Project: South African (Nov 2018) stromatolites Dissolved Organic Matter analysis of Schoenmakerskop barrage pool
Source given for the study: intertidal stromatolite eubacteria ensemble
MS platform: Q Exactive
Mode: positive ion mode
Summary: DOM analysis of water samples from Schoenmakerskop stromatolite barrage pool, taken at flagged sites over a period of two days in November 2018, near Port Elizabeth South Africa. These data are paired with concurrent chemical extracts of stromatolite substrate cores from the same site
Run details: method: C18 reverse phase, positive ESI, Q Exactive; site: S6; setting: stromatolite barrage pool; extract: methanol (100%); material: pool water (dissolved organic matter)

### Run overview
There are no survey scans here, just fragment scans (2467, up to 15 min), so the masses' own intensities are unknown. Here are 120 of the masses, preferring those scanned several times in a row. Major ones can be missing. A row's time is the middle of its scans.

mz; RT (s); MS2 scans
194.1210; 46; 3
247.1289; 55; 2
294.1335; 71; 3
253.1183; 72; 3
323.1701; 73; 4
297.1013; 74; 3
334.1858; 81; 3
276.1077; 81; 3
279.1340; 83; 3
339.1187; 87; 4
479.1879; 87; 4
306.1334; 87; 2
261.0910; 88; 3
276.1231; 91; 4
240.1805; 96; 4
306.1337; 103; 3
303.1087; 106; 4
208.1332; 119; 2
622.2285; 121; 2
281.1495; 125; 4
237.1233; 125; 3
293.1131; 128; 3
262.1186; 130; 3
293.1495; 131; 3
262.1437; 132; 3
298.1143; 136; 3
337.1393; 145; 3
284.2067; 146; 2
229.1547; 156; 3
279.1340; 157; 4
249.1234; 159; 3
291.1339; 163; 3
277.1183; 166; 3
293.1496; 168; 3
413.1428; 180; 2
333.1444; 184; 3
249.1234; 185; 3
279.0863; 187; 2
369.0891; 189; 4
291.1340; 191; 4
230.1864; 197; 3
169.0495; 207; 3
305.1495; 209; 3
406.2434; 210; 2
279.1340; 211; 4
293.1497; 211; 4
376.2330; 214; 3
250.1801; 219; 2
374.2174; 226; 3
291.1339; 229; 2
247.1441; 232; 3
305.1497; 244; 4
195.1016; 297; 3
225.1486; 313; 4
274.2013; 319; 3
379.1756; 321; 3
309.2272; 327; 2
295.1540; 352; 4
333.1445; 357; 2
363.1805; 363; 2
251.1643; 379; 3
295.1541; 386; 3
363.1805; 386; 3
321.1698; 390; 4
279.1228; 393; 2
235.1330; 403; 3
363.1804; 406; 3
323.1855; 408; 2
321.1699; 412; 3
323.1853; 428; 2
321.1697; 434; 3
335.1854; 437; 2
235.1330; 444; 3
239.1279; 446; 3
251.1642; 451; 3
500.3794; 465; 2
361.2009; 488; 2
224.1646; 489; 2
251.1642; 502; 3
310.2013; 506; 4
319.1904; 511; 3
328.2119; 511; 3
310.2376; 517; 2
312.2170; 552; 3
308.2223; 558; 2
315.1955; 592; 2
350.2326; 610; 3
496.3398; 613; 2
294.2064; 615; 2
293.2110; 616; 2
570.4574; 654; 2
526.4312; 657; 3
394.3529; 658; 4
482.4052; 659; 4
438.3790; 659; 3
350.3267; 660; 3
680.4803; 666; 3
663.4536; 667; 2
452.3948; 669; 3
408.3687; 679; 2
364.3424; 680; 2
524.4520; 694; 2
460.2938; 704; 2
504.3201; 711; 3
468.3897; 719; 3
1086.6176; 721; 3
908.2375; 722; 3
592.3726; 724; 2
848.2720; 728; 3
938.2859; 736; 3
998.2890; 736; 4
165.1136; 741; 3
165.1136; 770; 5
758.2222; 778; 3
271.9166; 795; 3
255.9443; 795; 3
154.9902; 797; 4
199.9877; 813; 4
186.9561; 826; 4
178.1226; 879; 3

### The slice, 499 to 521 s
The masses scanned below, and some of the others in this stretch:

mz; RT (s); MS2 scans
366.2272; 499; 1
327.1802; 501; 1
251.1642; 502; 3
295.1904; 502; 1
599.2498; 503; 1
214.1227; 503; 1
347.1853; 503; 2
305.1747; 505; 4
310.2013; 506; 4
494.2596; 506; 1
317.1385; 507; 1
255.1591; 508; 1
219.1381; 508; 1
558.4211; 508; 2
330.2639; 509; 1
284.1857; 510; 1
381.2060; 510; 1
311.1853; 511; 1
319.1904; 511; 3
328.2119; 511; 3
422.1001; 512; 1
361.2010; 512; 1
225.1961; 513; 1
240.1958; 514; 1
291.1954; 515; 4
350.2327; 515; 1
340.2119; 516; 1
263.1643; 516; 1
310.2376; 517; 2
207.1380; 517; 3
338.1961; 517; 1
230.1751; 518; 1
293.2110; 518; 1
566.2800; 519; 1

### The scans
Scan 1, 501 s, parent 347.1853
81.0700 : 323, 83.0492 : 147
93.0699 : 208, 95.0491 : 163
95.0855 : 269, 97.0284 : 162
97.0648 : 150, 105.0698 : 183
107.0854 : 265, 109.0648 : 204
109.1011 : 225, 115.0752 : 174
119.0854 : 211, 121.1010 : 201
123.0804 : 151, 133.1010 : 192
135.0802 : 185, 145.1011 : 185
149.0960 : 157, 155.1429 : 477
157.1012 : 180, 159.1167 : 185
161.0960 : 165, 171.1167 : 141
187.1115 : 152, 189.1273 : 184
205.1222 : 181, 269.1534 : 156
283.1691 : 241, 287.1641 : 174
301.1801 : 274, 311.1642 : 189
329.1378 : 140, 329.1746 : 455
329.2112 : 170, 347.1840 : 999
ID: Composition C20H27O5+; not identified further.
Peak assignments: 347.1840 C20H27O5+ (precursor); 329.1746 C20H25O4+ (loss of H2O); 311.1642 C20H23O3+ (loss of 2 H2O); 301.1801 C19H25O3+ (loss of CH2O2); 287.1641 C18H23O3+ (loss of C2H4O2); 283.1691 C19H23O2+ (loss of CH2O2 + H2O); 269.1534 C18H21O2+ (loss of C2H6O3); 205.1222 C13H17O2+ (loss of C7H10O3); 189.1273 C13H17O+ (loss of C7H10O4); 187.1115 C13H15O+ (loss of C7H12O4); 171.1167 C13H15+ (loss of C7H12O5); 161.0960 C11H13O+ (loss of C9H14O4); 159.1167 C12H15+ (loss of C8H12O5); 157.1012 C12H13+ (loss of C8H14O5); 155.1429 C10H19O+ (loss of C10H8O4); 149.0960 C10H13O+ (loss of C10H14O4); 145.1011 C11H13+; 119.0854 C9H11+; 115.0752 C6H11O2+; 109.1011 C8H13+; 109.0648 C7H9O+; 107.0854 C8H11+; 105.0698 C8H9+; 97.0648 C6H9O+; 97.0284 C5H5O2+; 95.0855 C7H11+; 95.0491 C6H7O+; 93.0699 C7H9+; 83.0492 C5H7O+; 81.0700 C6H9+

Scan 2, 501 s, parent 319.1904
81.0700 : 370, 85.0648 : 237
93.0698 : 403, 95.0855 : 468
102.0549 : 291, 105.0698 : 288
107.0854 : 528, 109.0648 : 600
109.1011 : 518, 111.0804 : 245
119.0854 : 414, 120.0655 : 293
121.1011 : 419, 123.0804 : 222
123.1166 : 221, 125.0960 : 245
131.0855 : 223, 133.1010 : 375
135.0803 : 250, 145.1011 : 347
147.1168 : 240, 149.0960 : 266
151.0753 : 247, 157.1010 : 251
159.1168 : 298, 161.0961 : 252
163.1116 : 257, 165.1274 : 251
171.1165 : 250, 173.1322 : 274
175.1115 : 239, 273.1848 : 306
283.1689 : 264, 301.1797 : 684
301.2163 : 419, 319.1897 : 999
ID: Composition C19H27O4+; not identified further.
Peak assignments: 319.1897 C19H27O4+ (precursor); 301.1797 C19H25O3+ (loss of H2O); 283.1689 C19H23O2+ (loss of 2 H2O); 273.1848 C18H25O2+ (loss of CH2O2); 175.1115 C12H15O+ (loss of C7H12O3); 173.1322 C13H17+ (loss of C6H10O4); 171.1165 C13H15+ (loss of C6H12O4); 165.1274 C11H17O+ (loss of C8H10O3); 163.1116 C11H15O+ (loss of C8H12O3); 161.0961 C11H13O+ (loss of C8H14O3); 159.1168 C12H15+ (loss of C7H12O4); 157.1010 C12H13+ (loss of C7H14O4); 151.0753 C9H11O2+ (loss of C10H16O2); 149.0960 C10H13O+ (loss of C9H14O3); 147.1168 C11H15+ (loss of C8H12O4); 145.1011 C11H13+ (loss of C8H14O4); 131.0855 C10H11+ (loss of C9H16O4); 125.0960 C8H13O+ (loss of C11H14O3); 123.1166 C9H15+ (loss of C10H12O4); 119.0854 C9H11+; 111.0804 C7H11O+; 109.1011 C8H13+; 109.0648 C7H9O+; 107.0854 C8H11+; 105.0698 C8H9+; 95.0855 C7H11+; 93.0698 C7H9+; 85.0648 C5H9O+; 81.0700 C6H9+

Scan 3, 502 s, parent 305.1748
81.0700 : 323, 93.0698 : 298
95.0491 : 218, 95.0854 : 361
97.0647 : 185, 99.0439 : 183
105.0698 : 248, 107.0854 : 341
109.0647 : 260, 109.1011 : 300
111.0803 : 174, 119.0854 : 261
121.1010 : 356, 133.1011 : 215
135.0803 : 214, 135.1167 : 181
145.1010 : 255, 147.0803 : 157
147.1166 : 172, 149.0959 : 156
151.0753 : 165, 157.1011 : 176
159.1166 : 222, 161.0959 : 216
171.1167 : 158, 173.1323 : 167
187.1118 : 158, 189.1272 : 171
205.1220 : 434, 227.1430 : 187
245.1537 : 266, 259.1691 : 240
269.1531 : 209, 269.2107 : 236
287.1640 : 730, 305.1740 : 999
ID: Composition C18H25O4+; not identified further.
Peak assignments: 305.1740 C18H25O4+ (precursor); 287.1640 C18H23O3+ (loss of H2O); 269.1531 C18H21O2+ (loss of 2 H2O); 259.1691 C17H23O2+ (loss of CH2O2); 245.1537 C16H21O2+ (loss of C2H4O2); 227.1430 C16H19O+ (loss of C2H6O3); 205.1220 C13H17O2+ (loss of C5H8O2); 189.1272 C13H17O+ (loss of C5H8O3); 187.1118 C13H15O+ (loss of C5H10O3); 173.1323 C13H17+ (loss of C5H8O4); 171.1167 C13H15+ (loss of C5H10O4); 161.0959 C11H13O+ (loss of C7H12O3); 159.1166 C12H15+ (loss of C6H10O4); 157.1011 C12H13+ (loss of C6H12O4); 151.0753 C9H11O2+ (loss of C9H14O2); 149.0959 C10H13O+ (loss of C8H12O3); 147.1166 C11H15+ (loss of C7H10O4); 147.0803 C10H11O+ (loss of C8H14O3); 145.1010 C11H13+ (loss of C7H12O4); 135.1167 C10H15+ (loss of C8H10O4); 119.0854 C9H11+ (loss of C9H14O4); 111.0803 C7H11O+ (loss of C11H14O3); 109.1011 C8H13+ (loss of C10H12O4); 109.0647 C7H9O+ (loss of C11H16O3); 107.0854 C8H11+ (loss of C10H14O4); 105.0698 C8H9+; 99.0439 C5H7O2+; 97.0647 C6H9O+; 95.0854 C7H11+; 95.0491 C6H7O+; 93.0698 C7H9+; 81.0700 C6H9+
Structure candidates for C18H24O4 [M+H]+, most likely first: C=C1CCC(C2CC(=O)OC2=O)C(=O)CCC2C1CC2(C)C (15%); something else (85%)

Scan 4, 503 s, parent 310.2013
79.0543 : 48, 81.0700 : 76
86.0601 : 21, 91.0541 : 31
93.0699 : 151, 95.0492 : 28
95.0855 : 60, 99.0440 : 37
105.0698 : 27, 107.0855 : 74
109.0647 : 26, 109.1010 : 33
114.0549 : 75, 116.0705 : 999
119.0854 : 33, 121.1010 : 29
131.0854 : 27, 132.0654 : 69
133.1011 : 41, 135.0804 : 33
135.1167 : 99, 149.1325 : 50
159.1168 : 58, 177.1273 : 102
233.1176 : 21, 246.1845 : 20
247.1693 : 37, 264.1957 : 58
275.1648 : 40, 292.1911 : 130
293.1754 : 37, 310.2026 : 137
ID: Composition C17H28NO4+; not identified further. Class: Carboxylic acids and derivatives.
Peak assignments: 310.2026 C17H28NO4+ (precursor); 292.1911 C17H26NO3+ (loss of H2O); 264.1957 C16H26NO2+ (loss of CH2O2); 177.1273 C12H17O+ (loss of C5H11NO3); 159.1168 C12H15+ (loss of C5H13NO4); 149.1325 C11H17+ (loss of C6H11NO4); 135.1167 C10H15+ (loss of C7H13NO4); 132.0654 C5H10NO3+ (loss of C12H18O); 116.0705 C5H10NO2+ (loss of C12H18O2); 114.0549 C5H8NO2+ (loss of C12H20O2); 107.0855 C8H11+; 95.0855 C7H11+; 93.0699 C7H9+; 81.0700 C6H9+; 79.0543 C6H7+

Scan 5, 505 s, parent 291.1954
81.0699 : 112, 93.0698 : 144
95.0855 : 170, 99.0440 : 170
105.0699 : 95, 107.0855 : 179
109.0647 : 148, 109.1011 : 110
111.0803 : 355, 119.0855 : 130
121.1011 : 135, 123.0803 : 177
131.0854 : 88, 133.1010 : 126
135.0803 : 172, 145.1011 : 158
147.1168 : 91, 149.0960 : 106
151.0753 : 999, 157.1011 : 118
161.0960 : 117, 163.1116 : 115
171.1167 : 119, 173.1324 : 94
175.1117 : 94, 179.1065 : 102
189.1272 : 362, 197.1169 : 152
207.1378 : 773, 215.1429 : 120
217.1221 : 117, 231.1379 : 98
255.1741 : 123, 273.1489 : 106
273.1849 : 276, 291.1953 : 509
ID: Composition C18H27O3+; not identified further.
Peak assignments: 291.1953 C18H27O3+ (precursor); 273.1849 C18H25O2+ (loss of H2O); 255.1741 C18H23O+ (loss of 2 H2O); 231.1379 C15H19O2+ (loss of C3H8O); 217.1221 C14H17O2+ (loss of C4H10O); 215.1429 C15H19O+ (loss of C3H8O2); 207.1378 C13H19O2+ (loss of C5H8O); 197.1169 C11H17O3+ (loss of C7H10); 189.1272 C13H17O+ (loss of C5H10O2); 179.1065 C11H15O2+ (loss of C7H12O); 175.1117 C12H15O+ (loss of C6H12O2); 173.1324 C13H17+ (loss of C5H10O3); 171.1167 C13H15+ (loss of C5H12O3); 163.1116 C11H15O+ (loss of C7H12O2); 161.0960 C11H13O+ (loss of C7H14O2); 157.1011 C12H13+ (loss of C6H14O3); 151.0753 C9H11O2+ (loss of C9H16O); 149.0960 C10H13O+ (loss of C8H14O2); 147.1168 C11H15+ (loss of C7H12O3); 145.1011 C11H13+ (loss of C7H14O3); 131.0854 C10H11+ (loss of C8H16O3); 119.0855 C9H11+ (loss of C9H16O3); 111.0803 C7H11O+ (loss of C11H16O2); 109.1011 C8H13+ (loss of C10H14O3); 109.0647 C7H9O+ (loss of C11H18O2); 107.0855 C8H11+ (loss of C10H16O3); 105.0699 C8H9+ (loss of C10H18O3); 99.0440 C5H7O2+ (loss of C13H20O); 95.0855 C7H11+ (loss of C11H16O3); 93.0698 C7H9+ (loss of C11H18O3); 81.0699 C6H9+

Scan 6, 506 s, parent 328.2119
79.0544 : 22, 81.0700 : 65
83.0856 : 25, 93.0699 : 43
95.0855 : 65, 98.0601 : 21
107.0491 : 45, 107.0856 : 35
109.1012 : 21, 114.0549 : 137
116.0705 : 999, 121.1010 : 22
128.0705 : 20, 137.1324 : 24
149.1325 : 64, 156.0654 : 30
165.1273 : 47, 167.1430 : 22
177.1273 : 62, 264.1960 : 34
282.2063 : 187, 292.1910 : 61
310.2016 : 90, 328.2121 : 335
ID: Composition C17H30NO5+; not identified further. Class: Carboxylic acids and derivatives.
Peak assignments: 328.2121 C17H30NO5+ (precursor); 310.2016 C17H28NO4+ (loss of H2O); 292.1910 C17H26NO3+ (loss of 2 H2O); 282.2063 C16H28NO3+ (loss of CH2O2); 177.1273 C12H17O+ (loss of C5H13NO4); 165.1273 C11H17O+ (loss of C6H13NO4); 149.1325 C11H17+ (loss of C6H13NO5); 116.0705 C5H10NO2+; 114.0549 C5H8NO2+; 107.0491 C7H7O+; 95.0855 C7H11+; 93.0699 C7H9+; 81.0700 C6H9+

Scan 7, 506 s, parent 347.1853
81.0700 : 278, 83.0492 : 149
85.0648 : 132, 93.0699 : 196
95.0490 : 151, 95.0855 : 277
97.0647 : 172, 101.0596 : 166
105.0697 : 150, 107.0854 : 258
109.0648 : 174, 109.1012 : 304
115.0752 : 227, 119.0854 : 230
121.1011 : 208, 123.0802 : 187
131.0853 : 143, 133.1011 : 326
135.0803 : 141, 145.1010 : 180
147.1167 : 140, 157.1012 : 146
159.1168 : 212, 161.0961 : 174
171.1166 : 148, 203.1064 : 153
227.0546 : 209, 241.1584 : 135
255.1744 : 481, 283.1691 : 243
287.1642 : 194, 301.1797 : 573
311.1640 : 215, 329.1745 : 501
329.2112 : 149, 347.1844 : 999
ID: Composition C20H27O5+; not identified further.
Peak assignments: 347.1844 C20H27O5+ (precursor); 329.1745 C20H25O4+ (loss of H2O); 311.1640 C20H23O3+ (loss of 2 H2O); 301.1797 C19H25O3+ (loss of CH2O2); 287.1642 C18H23O3+ (loss of C2H4O2); 283.1691 C19H23O2+ (loss of CH2O2 + H2O); 255.1744 C18H23O+ (loss of C2H4O4); 241.1584 C17H21O+ (loss of C3H6O4); 203.1064 C13H15O2+ (loss of C7H12O3); 171.1166 C13H15+ (loss of C7H12O5); 161.0961 C11H13O+ (loss of C9H14O4); 159.1168 C12H15+ (loss of C8H12O5); 157.1012 C12H13+ (loss of C8H14O5); 147.1167 C11H15+; 145.1010 C11H13+; 131.0853 C10H11+; 119.0854 C9H11+; 115.0752 C6H11O2+; 109.1012 C8H13+; 109.0648 C7H9O+; 107.0854 C8H11+; 105.0697 C8H9+; 101.0596 C5H9O2+; 97.0647 C6H9O+; 95.0855 C7H11+; 95.0490 C6H7O+; 93.0699 C7H9+; 85.0648 C5H9O+; 83.0492 C5H7O+; 81.0700 C6H9+

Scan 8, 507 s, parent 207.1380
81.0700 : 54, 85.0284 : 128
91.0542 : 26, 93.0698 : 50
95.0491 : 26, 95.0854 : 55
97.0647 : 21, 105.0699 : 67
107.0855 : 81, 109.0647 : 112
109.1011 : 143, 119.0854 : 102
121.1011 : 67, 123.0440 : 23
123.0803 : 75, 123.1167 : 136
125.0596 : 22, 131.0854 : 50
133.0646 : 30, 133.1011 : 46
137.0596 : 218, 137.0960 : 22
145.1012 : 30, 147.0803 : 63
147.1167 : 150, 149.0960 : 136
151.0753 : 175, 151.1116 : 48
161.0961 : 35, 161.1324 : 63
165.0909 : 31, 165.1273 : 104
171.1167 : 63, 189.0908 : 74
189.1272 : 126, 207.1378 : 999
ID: Composition C13H19O2+; not identified further.
Peak assignments: 207.1378 C13H19O2+ (precursor); 189.1272 C13H17O+ (loss of H2O); 171.1167 C13H15+ (loss of 2 H2O); 165.1273 C11H17O+ (loss of C2H2O); 165.0909 C10H13O2+ (loss of C3H6); 161.1324 C12H17+ (loss of CH2O2); 161.0961 C11H13O+ (loss of C2H6O); 151.1116 C10H15O+ (loss of C3H4O); 151.0753 C9H11O2+ (loss of C4H8); 149.0960 C10H13O+ (loss of C3H6O); 147.1167 C11H15+ (loss of C2H4O2); 147.0803 C10H11O+ (loss of C3H8O); 145.1012 C11H13+ (loss of C2H6O2); 137.0960 C9H13O+ (loss of C4H6O); 137.0596 C8H9O2+ (loss of C5H10); 133.0646 C9H9O+ (loss of C4H10O); 131.0854 C10H11+ (loss of C3H8O2); 125.0596 C7H9O2+ (loss of C6H10); 123.1167 C9H15+ (loss of C4H4O2); 123.0440 C7H7O2+ (loss of C6H12); 119.0854 C9H11+ (loss of C4H8O2); 109.1011 C8H13+ (loss of C5H6O2); 109.0647 C7H9O+ (loss of C6H10O); 107.0855 C8H11+ (loss of C5H8O2); 105.0699 C8H9+ (loss of C5H10O2); 97.0647 C6H9O+ (loss of C7H10O); 95.0854 C7H11+ (loss of C6H8O2); 95.0491 C6H7O+ (loss of C7H12O); 93.0698 C7H9+ (loss of C6H10O2); 91.0542 C7H7+ (loss of C6H12O2); 85.0284 C4H5O2+ (loss of C9H14); 81.0700 C6H9+ (loss of C7H10O2)

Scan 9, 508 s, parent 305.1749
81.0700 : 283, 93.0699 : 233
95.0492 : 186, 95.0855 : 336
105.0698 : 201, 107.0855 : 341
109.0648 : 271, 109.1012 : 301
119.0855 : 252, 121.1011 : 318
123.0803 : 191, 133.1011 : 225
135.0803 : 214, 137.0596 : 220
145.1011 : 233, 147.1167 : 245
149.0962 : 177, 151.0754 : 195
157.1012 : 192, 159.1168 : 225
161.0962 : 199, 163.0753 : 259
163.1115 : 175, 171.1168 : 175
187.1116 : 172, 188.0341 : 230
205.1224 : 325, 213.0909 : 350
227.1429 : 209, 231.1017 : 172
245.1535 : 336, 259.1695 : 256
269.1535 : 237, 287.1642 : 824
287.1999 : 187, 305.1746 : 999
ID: Composition C18H25O4+; not identified further.
Peak assignments: 305.1746 C18H25O4+ (precursor); 287.1642 C18H23O3+ (loss of H2O); 269.1535 C18H21O2+ (loss of 2 H2O); 259.1695 C17H23O2+ (loss of CH2O2); 245.1535 C16H21O2+ (loss of C2H4O2); 231.1017 C14H15O3+ (loss of C4H10O); 227.1429 C16H19O+ (loss of C2H6O3); 205.1224 C13H17O2+ (loss of C5H8O2); 187.1116 C13H15O+ (loss of C5H10O3); 171.1168 C13H15+ (loss of C5H10O4); 163.1115 C11H15O+ (loss of C7H10O3); 163.0753 C10H11O2+ (loss of C8H14O2); 161.0962 C11H13O+ (loss of C7H12O3); 159.1168 C12H15+ (loss of C6H10O4); 157.1012 C12H13+ (loss of C6H12O4); 151.0754 C9H11O2+ (loss of C9H14O2); 149.0962 C10H13O+ (loss of C8H12O3); 147.1167 C11H15+ (loss of C7H10O4); 145.1011 C11H13+ (loss of C7H12O4); 137.0596 C8H9O2+ (loss of C10H16O2); 119.0855 C9H11+ (loss of C9H14O4); 109.1012 C8H13+ (loss of C10H12O4); 109.0648 C7H9O+ (loss of C11H16O3); 107.0855 C8H11+ (loss of C10H14O4); 105.0698 C8H9+; 95.0855 C7H11+; 95.0492 C6H7O+; 93.0699 C7H9+; 81.0700 C6H9+

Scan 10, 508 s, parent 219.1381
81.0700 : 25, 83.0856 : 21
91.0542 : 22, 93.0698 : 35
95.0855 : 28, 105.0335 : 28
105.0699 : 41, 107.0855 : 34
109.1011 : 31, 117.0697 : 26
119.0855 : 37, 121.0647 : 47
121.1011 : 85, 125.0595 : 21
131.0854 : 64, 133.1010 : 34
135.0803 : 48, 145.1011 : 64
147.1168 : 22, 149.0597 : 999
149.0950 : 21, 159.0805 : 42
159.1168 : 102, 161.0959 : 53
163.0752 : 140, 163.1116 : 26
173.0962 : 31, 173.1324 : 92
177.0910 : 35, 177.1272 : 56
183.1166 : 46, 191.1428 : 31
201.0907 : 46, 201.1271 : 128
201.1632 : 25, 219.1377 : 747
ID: Composition C14H19O2+; not identified further.
Peak assignments: 219.1377 C14H19O2+ (precursor); 201.1271 C14H17O+ (loss of H2O); 183.1166 C14H15+ (loss of 2 H2O); 177.1272 C12H17O+ (loss of C2H2O); 173.1324 C13H17+ (loss of CH2O2); 163.0752 C10H11O2+ (loss of C4H8); 161.0959 C11H13O+ (loss of C3H6O); 159.1168 C12H15+ (loss of C2H4O2); 159.0805 C11H11O+ (loss of C3H8O); 149.0597 C9H9O2+ (loss of C5H10); 145.1011 C11H13+ (loss of C3H6O2); 131.0854 C10H11+ (loss of C4H8O2); 121.0647 C8H9O+ (loss of C6H10O); 105.0699 C8H9+ (loss of C6H10O2)

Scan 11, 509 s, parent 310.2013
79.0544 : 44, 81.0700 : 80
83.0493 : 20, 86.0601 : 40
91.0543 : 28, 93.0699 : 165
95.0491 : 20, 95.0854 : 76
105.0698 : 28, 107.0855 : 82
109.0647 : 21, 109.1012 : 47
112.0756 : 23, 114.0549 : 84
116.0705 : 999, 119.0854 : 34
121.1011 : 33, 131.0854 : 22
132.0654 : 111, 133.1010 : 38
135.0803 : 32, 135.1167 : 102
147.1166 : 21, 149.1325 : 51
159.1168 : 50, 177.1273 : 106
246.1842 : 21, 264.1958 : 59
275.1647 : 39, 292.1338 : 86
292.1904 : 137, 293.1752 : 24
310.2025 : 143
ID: Composition C17H28NO4+; not identified further.
Peak assignments: 310.2025 C17H28NO4+ (precursor); 292.1904 C17H26NO3+ (loss of H2O); 264.1958 C16H26NO2+ (loss of CH2O2); 177.1273 C12H17O+ (loss of C5H11NO3); 159.1168 C12H15+ (loss of C5H13NO4); 149.1325 C11H17+ (loss of C6H11NO4); 135.1167 C10H15+ (loss of C7H13NO4); 132.0654 C5H10NO3+ (loss of C12H18O); 116.0705 C5H10NO2+ (loss of C12H18O2); 114.0549 C5H8NO2+ (loss of C12H20O2); 109.1012 C8H13+; 107.0855 C8H11+; 95.0854 C7H11+; 93.0699 C7H9+; 81.0700 C6H9+; 79.0544 C6H7+

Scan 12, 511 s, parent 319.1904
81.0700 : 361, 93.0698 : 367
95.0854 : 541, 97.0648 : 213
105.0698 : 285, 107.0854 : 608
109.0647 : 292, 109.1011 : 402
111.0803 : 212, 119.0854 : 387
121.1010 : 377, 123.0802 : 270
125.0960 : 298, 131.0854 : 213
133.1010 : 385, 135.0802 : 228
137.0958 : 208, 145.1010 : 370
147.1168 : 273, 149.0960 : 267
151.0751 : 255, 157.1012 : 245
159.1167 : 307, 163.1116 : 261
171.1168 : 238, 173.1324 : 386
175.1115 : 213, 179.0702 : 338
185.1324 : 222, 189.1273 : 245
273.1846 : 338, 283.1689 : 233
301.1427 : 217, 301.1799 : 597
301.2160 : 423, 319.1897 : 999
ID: Composition C19H27O4+; not identified further.
Peak assignments: 319.1897 C19H27O4+ (precursor); 301.1799 C19H25O3+ (loss of H2O); 283.1689 C19H23O2+ (loss of 2 H2O); 273.1846 C18H25O2+ (loss of CH2O2); 189.1273 C13H17O+ (loss of C6H10O3); 185.1324 C14H17+ (loss of C5H10O4); 179.0702 C10H11O3+ (loss of C9H16O); 175.1115 C12H15O+ (loss of C7H12O3); 173.1324 C13H17+ (loss of C6H10O4); 171.1168 C13H15+ (loss of C6H12O4); 163.1116 C11H15O+ (loss of C8H12O3); 159.1167 C12H15+ (loss of C7H12O4); 157.1012 C12H13+ (loss of C7H14O4); 151.0751 C9H11O2+ (loss of C10H16O2); 149.0960 C10H13O+ (loss of C9H14O3); 147.1168 C11H15+ (loss of C8H12O4); 145.1010 C11H13+ (loss of C8H14O4); 137.0958 C9H13O+ (loss of C10H14O3); 131.0854 C10H11+ (loss of C9H16O4); 125.0960 C8H13O+ (loss of C11H14O3); 119.0854 C9H11+; 111.0803 C7H11O+; 109.1011 C8H13+; 109.0647 C7H9O+; 107.0854 C8H11+; 105.0698 C8H9+; 97.0648 C6H9O+; 95.0854 C7H11+; 93.0698 C7H9+; 81.0700 C6H9+

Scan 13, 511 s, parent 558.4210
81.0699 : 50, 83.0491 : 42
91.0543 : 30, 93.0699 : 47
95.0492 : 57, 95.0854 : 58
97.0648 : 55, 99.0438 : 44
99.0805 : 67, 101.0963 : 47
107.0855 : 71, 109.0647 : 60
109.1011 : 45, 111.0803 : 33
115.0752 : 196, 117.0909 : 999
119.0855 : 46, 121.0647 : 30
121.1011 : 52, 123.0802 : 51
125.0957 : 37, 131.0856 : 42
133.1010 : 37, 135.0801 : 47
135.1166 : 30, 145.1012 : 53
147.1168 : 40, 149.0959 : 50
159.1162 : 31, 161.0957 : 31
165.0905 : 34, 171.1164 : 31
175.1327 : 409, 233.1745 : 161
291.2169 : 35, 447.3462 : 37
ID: [M+NH4]+ of C27H56O10, probably PPG (9), CC(O)COC(C)COC(C)COC(C)COC(C)COC(C)COC(C)COC(C)COC(C)CO.
Peak assignments: 233.1745 C12H25O4+; 175.1327 C9H19O3+; 149.0959 C10H13O+; 145.1012 C11H13+; 131.0856 C10H11+; 119.0855 C9H11+; 117.0909 C6H13O2+; 115.0752 C6H11O2+; 109.1011 C8H13+; 109.0647 C7H9O+; 107.0855 C8H11+; 101.0963 C6H13O+; 99.0805 C6H11O+; 99.0438 C5H7O2+; 97.0648 C6H9O+; 95.0854 C7H11+; 95.0492 C6H7O+; 93.0699 C7H9+; 83.0491 C5H7O+; 81.0699 C6H9+
Structure candidates for C27H56O10 [M+NH4]+, most likely first: PPG (9), CC(O)COC(C)COC(C)COC(C)COC(C)COC(C)COC(C)COC(C)COC(C)CO (80%); something else (20%)

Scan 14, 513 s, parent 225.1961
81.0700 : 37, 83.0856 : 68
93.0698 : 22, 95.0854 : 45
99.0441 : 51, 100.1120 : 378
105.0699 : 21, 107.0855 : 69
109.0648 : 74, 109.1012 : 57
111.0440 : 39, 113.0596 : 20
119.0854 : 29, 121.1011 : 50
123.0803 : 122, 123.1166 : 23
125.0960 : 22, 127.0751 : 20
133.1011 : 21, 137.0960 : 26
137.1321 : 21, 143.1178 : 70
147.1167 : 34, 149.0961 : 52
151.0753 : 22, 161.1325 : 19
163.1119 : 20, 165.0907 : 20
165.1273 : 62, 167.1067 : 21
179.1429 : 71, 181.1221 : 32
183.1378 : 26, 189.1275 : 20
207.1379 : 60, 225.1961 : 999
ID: C13H25N2O+; most likely C13H24N2O as [M+H]+. No structure assigned.
Peak assignments: 225.1961 C13H25N2O+ (precursor); 179.1429 C12H19O+ (loss of CH6N2); 165.1273 C11H17O+ (loss of C2H8N2); 161.1325 C12H17+; 147.1167 C11H15+; 143.1178 C7H15N2O+ (loss of C6H10); 137.1321 C10H17+ (loss of C3H8N2O); 137.0960 C9H13O+ (loss of C4H12N2); 125.0960 C8H13O+ (loss of C5H12N2); 123.1166 C9H15+ (loss of C4H10N2O); 119.0854 C9H11+; 109.1012 C8H13+ (loss of C5H12N2O); 109.0648 C7H9O+ (loss of C6H16N2); 107.0855 C8H11+ (loss of C5H14N2O); 105.0699 C8H9+; 100.1120 C6H14N+ (loss of C7H11NO); 95.0854 C7H11+ (loss of C6H14N2O); 93.0698 C7H9+ (loss of C6H16N2O); 83.0856 C6H11+ (loss of C7H14N2O); 81.0700 C6H9+ (loss of C7H16N2O)
Structure candidates for C13H24N2O [M+H]+, most likely first: Dicyclohexylurea, O=C(NC1CCCCC1)NC1CCCCC1 (17%); something else (83%)

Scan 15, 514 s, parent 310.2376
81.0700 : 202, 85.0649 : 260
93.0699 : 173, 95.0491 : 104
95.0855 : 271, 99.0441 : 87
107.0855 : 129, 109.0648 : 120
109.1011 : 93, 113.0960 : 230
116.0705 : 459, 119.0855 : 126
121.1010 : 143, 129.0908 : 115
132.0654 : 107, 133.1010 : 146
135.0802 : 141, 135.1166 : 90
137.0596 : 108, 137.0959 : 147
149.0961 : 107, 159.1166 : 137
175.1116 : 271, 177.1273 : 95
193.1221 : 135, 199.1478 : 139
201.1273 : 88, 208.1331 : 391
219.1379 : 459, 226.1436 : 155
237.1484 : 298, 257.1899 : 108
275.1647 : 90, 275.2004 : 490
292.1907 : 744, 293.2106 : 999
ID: Composition C18H32NO3+; not identified further.
Peak assignments: 293.2106 C18H29O3+ (loss of NH3); 275.2004 C18H27O2+ (loss of H2O + NH3); 257.1899 C18H25O+ (loss of 2 H2O + NH3); 237.1484 C14H21O3+ (loss of C4H11N); 226.1436 C12H20NO3+ (loss of C6H12); 208.1331 C12H18NO2+ (loss of C6H14O); 199.1478 C15H19+; 193.1221 C12H17O2+ (loss of C6H15NO); 177.1273 C12H17O+ (loss of C6H15NO2); 159.1166 C12H15+; 149.0961 C10H13O+ (loss of C8H19NO2); 137.0959 C9H13O+ (loss of C9H19NO2); 137.0596 C8H9O2+ (loss of C10H23NO); 135.1166 C10H15+ (loss of C8H17NO3); 129.0908 C7H13O2+ (loss of C11H19NO); 119.0855 C9H11+ (loss of C9H21NO3); 113.0960 C7H13O+ (loss of C11H19NO2); 109.1011 C8H13+; 109.0648 C7H9O+; 107.0855 C8H11+; 99.0441 C5H7O2+; 95.0855 C7H11+; 95.0491 C6H7O+; 93.0699 C7H9+; 85.0649 C5H9O+; 81.0700 C6H9+

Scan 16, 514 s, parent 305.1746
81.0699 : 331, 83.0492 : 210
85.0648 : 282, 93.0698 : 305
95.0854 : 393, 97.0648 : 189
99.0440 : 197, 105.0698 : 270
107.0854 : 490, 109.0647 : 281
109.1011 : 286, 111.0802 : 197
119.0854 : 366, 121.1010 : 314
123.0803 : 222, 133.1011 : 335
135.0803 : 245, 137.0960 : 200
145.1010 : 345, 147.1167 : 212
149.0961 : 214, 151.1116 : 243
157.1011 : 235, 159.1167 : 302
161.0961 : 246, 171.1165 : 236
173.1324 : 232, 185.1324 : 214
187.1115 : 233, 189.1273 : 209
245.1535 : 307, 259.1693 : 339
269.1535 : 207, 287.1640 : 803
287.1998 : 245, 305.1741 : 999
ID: Composition C18H25O4+; not identified further.
Peak assignments: 305.1741 C18H25O4+ (precursor); 287.1640 C18H23O3+ (loss of H2O); 269.1535 C18H21O2+ (loss of 2 H2O); 259.1693 C17H23O2+ (loss of CH2O2); 245.1535 C16H21O2+ (loss of C2H4O2); 189.1273 C13H17O+ (loss of C5H8O3); 187.1115 C13H15O+ (loss of C5H10O3); 185.1324 C14H17+ (loss of C4H8O4); 173.1324 C13H17+ (loss of C5H8O4); 171.1165 C13H15+ (loss of C5H10O4); 161.0961 C11H13O+ (loss of C7H12O3); 159.1167 C12H15+ (loss of C6H10O4); 157.1011 C12H13+ (loss of C6H12O4); 151.1116 C10H15O+ (loss of C8H10O3); 149.0961 C10H13O+ (loss of C8H12O3); 147.1167 C11H15+ (loss of C7H10O4); 145.1010 C11H13+ (loss of C7H12O4); 137.0960 C9H13O+ (loss of C9H12O3); 119.0854 C9H11+ (loss of C9H14O4); 111.0802 C7H11O+ (loss of C11H14O3); 109.1011 C8H13+ (loss of C10H12O4); 109.0647 C7H9O+ (loss of C11H16O3); 107.0854 C8H11+ (loss of C10H14O4); 105.0698 C8H9+; 99.0440 C5H7O2+; 97.0648 C6H9O+; 95.0854 C7H11+; 93.0698 C7H9+; 85.0648 C5H9O+; 83.0492 C5H7O+; 81.0699 C6H9+

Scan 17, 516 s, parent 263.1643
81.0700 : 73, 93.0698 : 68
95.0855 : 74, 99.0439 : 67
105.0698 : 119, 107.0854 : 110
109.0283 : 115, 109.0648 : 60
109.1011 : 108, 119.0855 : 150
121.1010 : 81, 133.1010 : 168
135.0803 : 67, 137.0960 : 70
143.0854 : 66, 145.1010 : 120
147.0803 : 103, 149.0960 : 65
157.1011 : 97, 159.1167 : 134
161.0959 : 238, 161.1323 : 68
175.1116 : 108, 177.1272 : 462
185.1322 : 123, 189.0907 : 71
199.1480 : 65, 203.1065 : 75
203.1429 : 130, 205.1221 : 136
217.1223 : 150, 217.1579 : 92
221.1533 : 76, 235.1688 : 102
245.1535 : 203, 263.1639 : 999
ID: Composition C16H23O3+; not identified further.
Peak assignments: 263.1639 C16H23O3+ (precursor); 245.1535 C16H21O2+ (loss of H2O); 235.1688 C15H23O2+ (loss of CO); 221.1533 C14H21O2+ (loss of C2H2O); 217.1579 C15H21O+ (loss of CH2O2); 217.1223 C14H17O2+ (loss of C2H6O); 205.1221 C13H17O2+ (loss of C3H6O); 203.1429 C14H19O+ (loss of C2H4O2); 203.1065 C13H15O2+ (loss of C3H8O); 199.1480 C15H19+ (loss of CH2O2 + H2O); 189.0907 C12H13O2+ (loss of C4H10O); 185.1322 C14H17+ (loss of C2H6O3); 177.1272 C12H17O+ (loss of C4H6O2); 175.1116 C12H15O+ (loss of C4H8O2); 161.1323 C12H17+ (loss of C4H6O3); 161.0959 C11H13O+ (loss of C5H10O2); 159.1167 C12H15+ (loss of C4H8O3); 157.1011 C12H13+ (loss of C4H10O3); 149.0960 C10H13O+ (loss of C6H10O2); 147.0803 C10H11O+ (loss of C6H12O2); 145.1010 C11H13+ (loss of C5H10O3); 143.0854 C11H11+ (loss of C5H12O3); 137.0960 C9H13O+ (loss of C7H10O2); 119.0855 C9H11+ (loss of C7H12O3); 109.1011 C8H13+ (loss of C8H10O3); 109.0648 C7H9O+ (loss of C9H14O2); 109.0283 C6H5O2+ (loss of C10H18O); 107.0854 C8H11+ (loss of C8H12O3); 105.0698 C8H9+ (loss of C8H14O3); 99.0439 C5H7O2+ (loss of C11H16O); 95.0855 C7H11+ (loss of C9H12O3); 93.0698 C7H9+ (loss of C9H14O3); 81.0700 C6H9+ (loss of C10H14O3)

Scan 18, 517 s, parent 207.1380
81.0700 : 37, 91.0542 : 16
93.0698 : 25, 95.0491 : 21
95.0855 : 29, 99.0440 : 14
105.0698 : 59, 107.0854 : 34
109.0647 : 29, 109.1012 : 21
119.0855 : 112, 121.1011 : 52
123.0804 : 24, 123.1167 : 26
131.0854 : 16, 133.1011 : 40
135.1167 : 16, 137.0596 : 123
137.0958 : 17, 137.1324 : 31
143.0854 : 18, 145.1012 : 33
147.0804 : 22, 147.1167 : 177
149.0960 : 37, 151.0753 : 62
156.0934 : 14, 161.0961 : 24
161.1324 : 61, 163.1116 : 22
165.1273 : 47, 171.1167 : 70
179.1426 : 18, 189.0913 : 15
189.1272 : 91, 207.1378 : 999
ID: Composition C13H19O2+; not identified further.
Peak assignments: 207.1378 C13H19O2+ (precursor); 189.1272 C13H17O+ (loss of H2O); 179.1426 C12H19O+ (loss of CO); 171.1167 C13H15+ (loss of 2 H2O); 165.1273 C11H17O+ (loss of C2H2O); 163.1116 C11H15O+ (loss of C2H4O); 161.1324 C12H17+ (loss of CH2O2); 161.0961 C11H13O+ (loss of C2H6O); 151.0753 C9H11O2+ (loss of C4H8); 149.0960 C10H13O+ (loss of C3H6O); 147.1167 C11H15+ (loss of C2H4O2); 147.0804 C10H11O+ (loss of C3H8O); 145.1012 C11H13+ (loss of C2H6O2); 143.0854 C11H11+; 137.1324 C10H17+ (loss of C3H2O2); 137.0958 C9H13O+ (loss of C4H6O); 137.0596 C8H9O2+ (loss of C5H10); 135.1167 C10H15+ (loss of C3H4O2); 131.0854 C10H11+ (loss of C3H8O2); 123.1167 C9H15+ (loss of C4H4O2); 119.0855 C9H11+ (loss of C4H8O2); 109.1012 C8H13+ (loss of C5H6O2); 109.0647 C7H9O+ (loss of C6H10O); 107.0854 C8H11+ (loss of C5H8O2); 105.0698 C8H9+ (loss of C5H10O2); 99.0440 C5H7O2+ (loss of C8H12); 95.0855 C7H11+ (loss of C6H8O2); 95.0491 C6H7O+ (loss of C7H12O); 93.0698 C7H9+ (loss of C6H10O2); 91.0542 C7H7+ (loss of C6H12O2); 81.0700 C6H9+ (loss of C7H10O2)

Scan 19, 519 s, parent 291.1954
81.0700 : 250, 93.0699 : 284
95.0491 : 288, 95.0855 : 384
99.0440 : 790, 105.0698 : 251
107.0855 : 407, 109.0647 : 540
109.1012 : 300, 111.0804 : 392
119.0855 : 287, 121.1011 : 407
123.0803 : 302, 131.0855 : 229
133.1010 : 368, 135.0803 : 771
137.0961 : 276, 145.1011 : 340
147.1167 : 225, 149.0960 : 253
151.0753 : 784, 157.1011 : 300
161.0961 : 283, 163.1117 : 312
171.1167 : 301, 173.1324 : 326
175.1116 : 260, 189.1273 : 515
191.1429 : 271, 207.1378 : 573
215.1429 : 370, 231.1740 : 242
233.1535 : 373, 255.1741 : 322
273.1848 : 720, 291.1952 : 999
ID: Composition C18H27O3+; not identified further.
Peak assignments: 291.1952 C18H27O3+ (precursor); 273.1848 C18H25O2+ (loss of H2O); 255.1741 C18H23O+ (loss of 2 H2O); 233.1535 C15H21O2+ (loss of C3H6O); 231.1740 C16H23O+ (loss of C2H4O2); 215.1429 C15H19O+ (loss of C3H8O2); 207.1378 C13H19O2+ (loss of C5H8O); 191.1429 C13H19O+ (loss of C5H8O2); 189.1273 C13H17O+ (loss of C5H10O2); 175.1116 C12H15O+ (loss of C6H12O2); 173.1324 C13H17+ (loss of C5H10O3); 171.1167 C13H15+ (loss of C5H12O3); 163.1117 C11H15O+ (loss of C7H12O2); 161.0961 C11H13O+ (loss of C7H14O2); 157.1011 C12H13+ (loss of C6H14O3); 151.0753 C9H11O2+ (loss of C9H16O); 149.0960 C10H13O+ (loss of C8H14O2); 147.1167 C11H15+ (loss of C7H12O3); 145.1011 C11H13+ (loss of C7H14O3); 137.0961 C9H13O+ (loss of C9H14O2); 131.0855 C10H11+ (loss of C8H16O3); 119.0855 C9H11+ (loss of C9H16O3); 111.0804 C7H11O+ (loss of C11H16O2); 109.1012 C8H13+ (loss of C10H14O3); 109.0647 C7H9O+ (loss of C11H18O2); 107.0855 C8H11+ (loss of C10H16O3); 105.0698 C8H9+ (loss of C10H18O3); 99.0440 C5H7O2+ (loss of C13H20O); 95.0855 C7H11+ (loss of C11H16O3); 95.0491 C6H7O+ (loss of C12H20O2); 93.0699 C7H9+ (loss of C11H18O3); 81.0700 C6H9+

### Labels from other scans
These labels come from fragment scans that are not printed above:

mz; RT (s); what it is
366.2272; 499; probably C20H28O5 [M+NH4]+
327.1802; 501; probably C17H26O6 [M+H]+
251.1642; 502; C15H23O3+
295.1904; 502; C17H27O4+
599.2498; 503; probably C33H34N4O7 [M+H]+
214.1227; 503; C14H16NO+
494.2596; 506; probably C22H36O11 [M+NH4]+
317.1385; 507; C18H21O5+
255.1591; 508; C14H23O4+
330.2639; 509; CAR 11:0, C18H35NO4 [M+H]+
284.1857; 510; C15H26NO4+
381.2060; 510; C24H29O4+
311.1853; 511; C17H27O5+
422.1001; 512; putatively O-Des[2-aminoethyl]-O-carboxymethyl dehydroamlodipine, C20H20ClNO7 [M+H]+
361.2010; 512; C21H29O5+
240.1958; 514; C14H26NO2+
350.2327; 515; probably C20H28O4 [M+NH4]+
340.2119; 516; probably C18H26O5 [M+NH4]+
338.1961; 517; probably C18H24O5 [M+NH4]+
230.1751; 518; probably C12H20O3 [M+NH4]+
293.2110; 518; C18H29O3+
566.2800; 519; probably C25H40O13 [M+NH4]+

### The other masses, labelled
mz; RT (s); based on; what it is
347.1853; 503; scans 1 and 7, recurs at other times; C20H27O5+ (perhaps background, or a peak's tail)
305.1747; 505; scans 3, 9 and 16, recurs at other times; C18H25O4+ (perhaps background, or a peak's tail)
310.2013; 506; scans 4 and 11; C17H28NO4+
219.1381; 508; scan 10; C14H19O2+
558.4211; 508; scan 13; likely PPG (9), C27H56O10 [M+NH4]+, usually a lab contaminant
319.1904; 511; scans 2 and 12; C19H27O4+
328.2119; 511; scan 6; C17H30NO5+
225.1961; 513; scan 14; probably C13H24N2O [M+H]+
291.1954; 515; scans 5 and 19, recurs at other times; C18H27O3+ (perhaps background, or a peak's tail)
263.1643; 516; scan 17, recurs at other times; C16H23O3+ (perhaps background, or a peak's tail)
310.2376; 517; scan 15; C18H32NO3+
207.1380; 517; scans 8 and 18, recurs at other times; C13H19O2+ (perhaps background, or a peak's tail)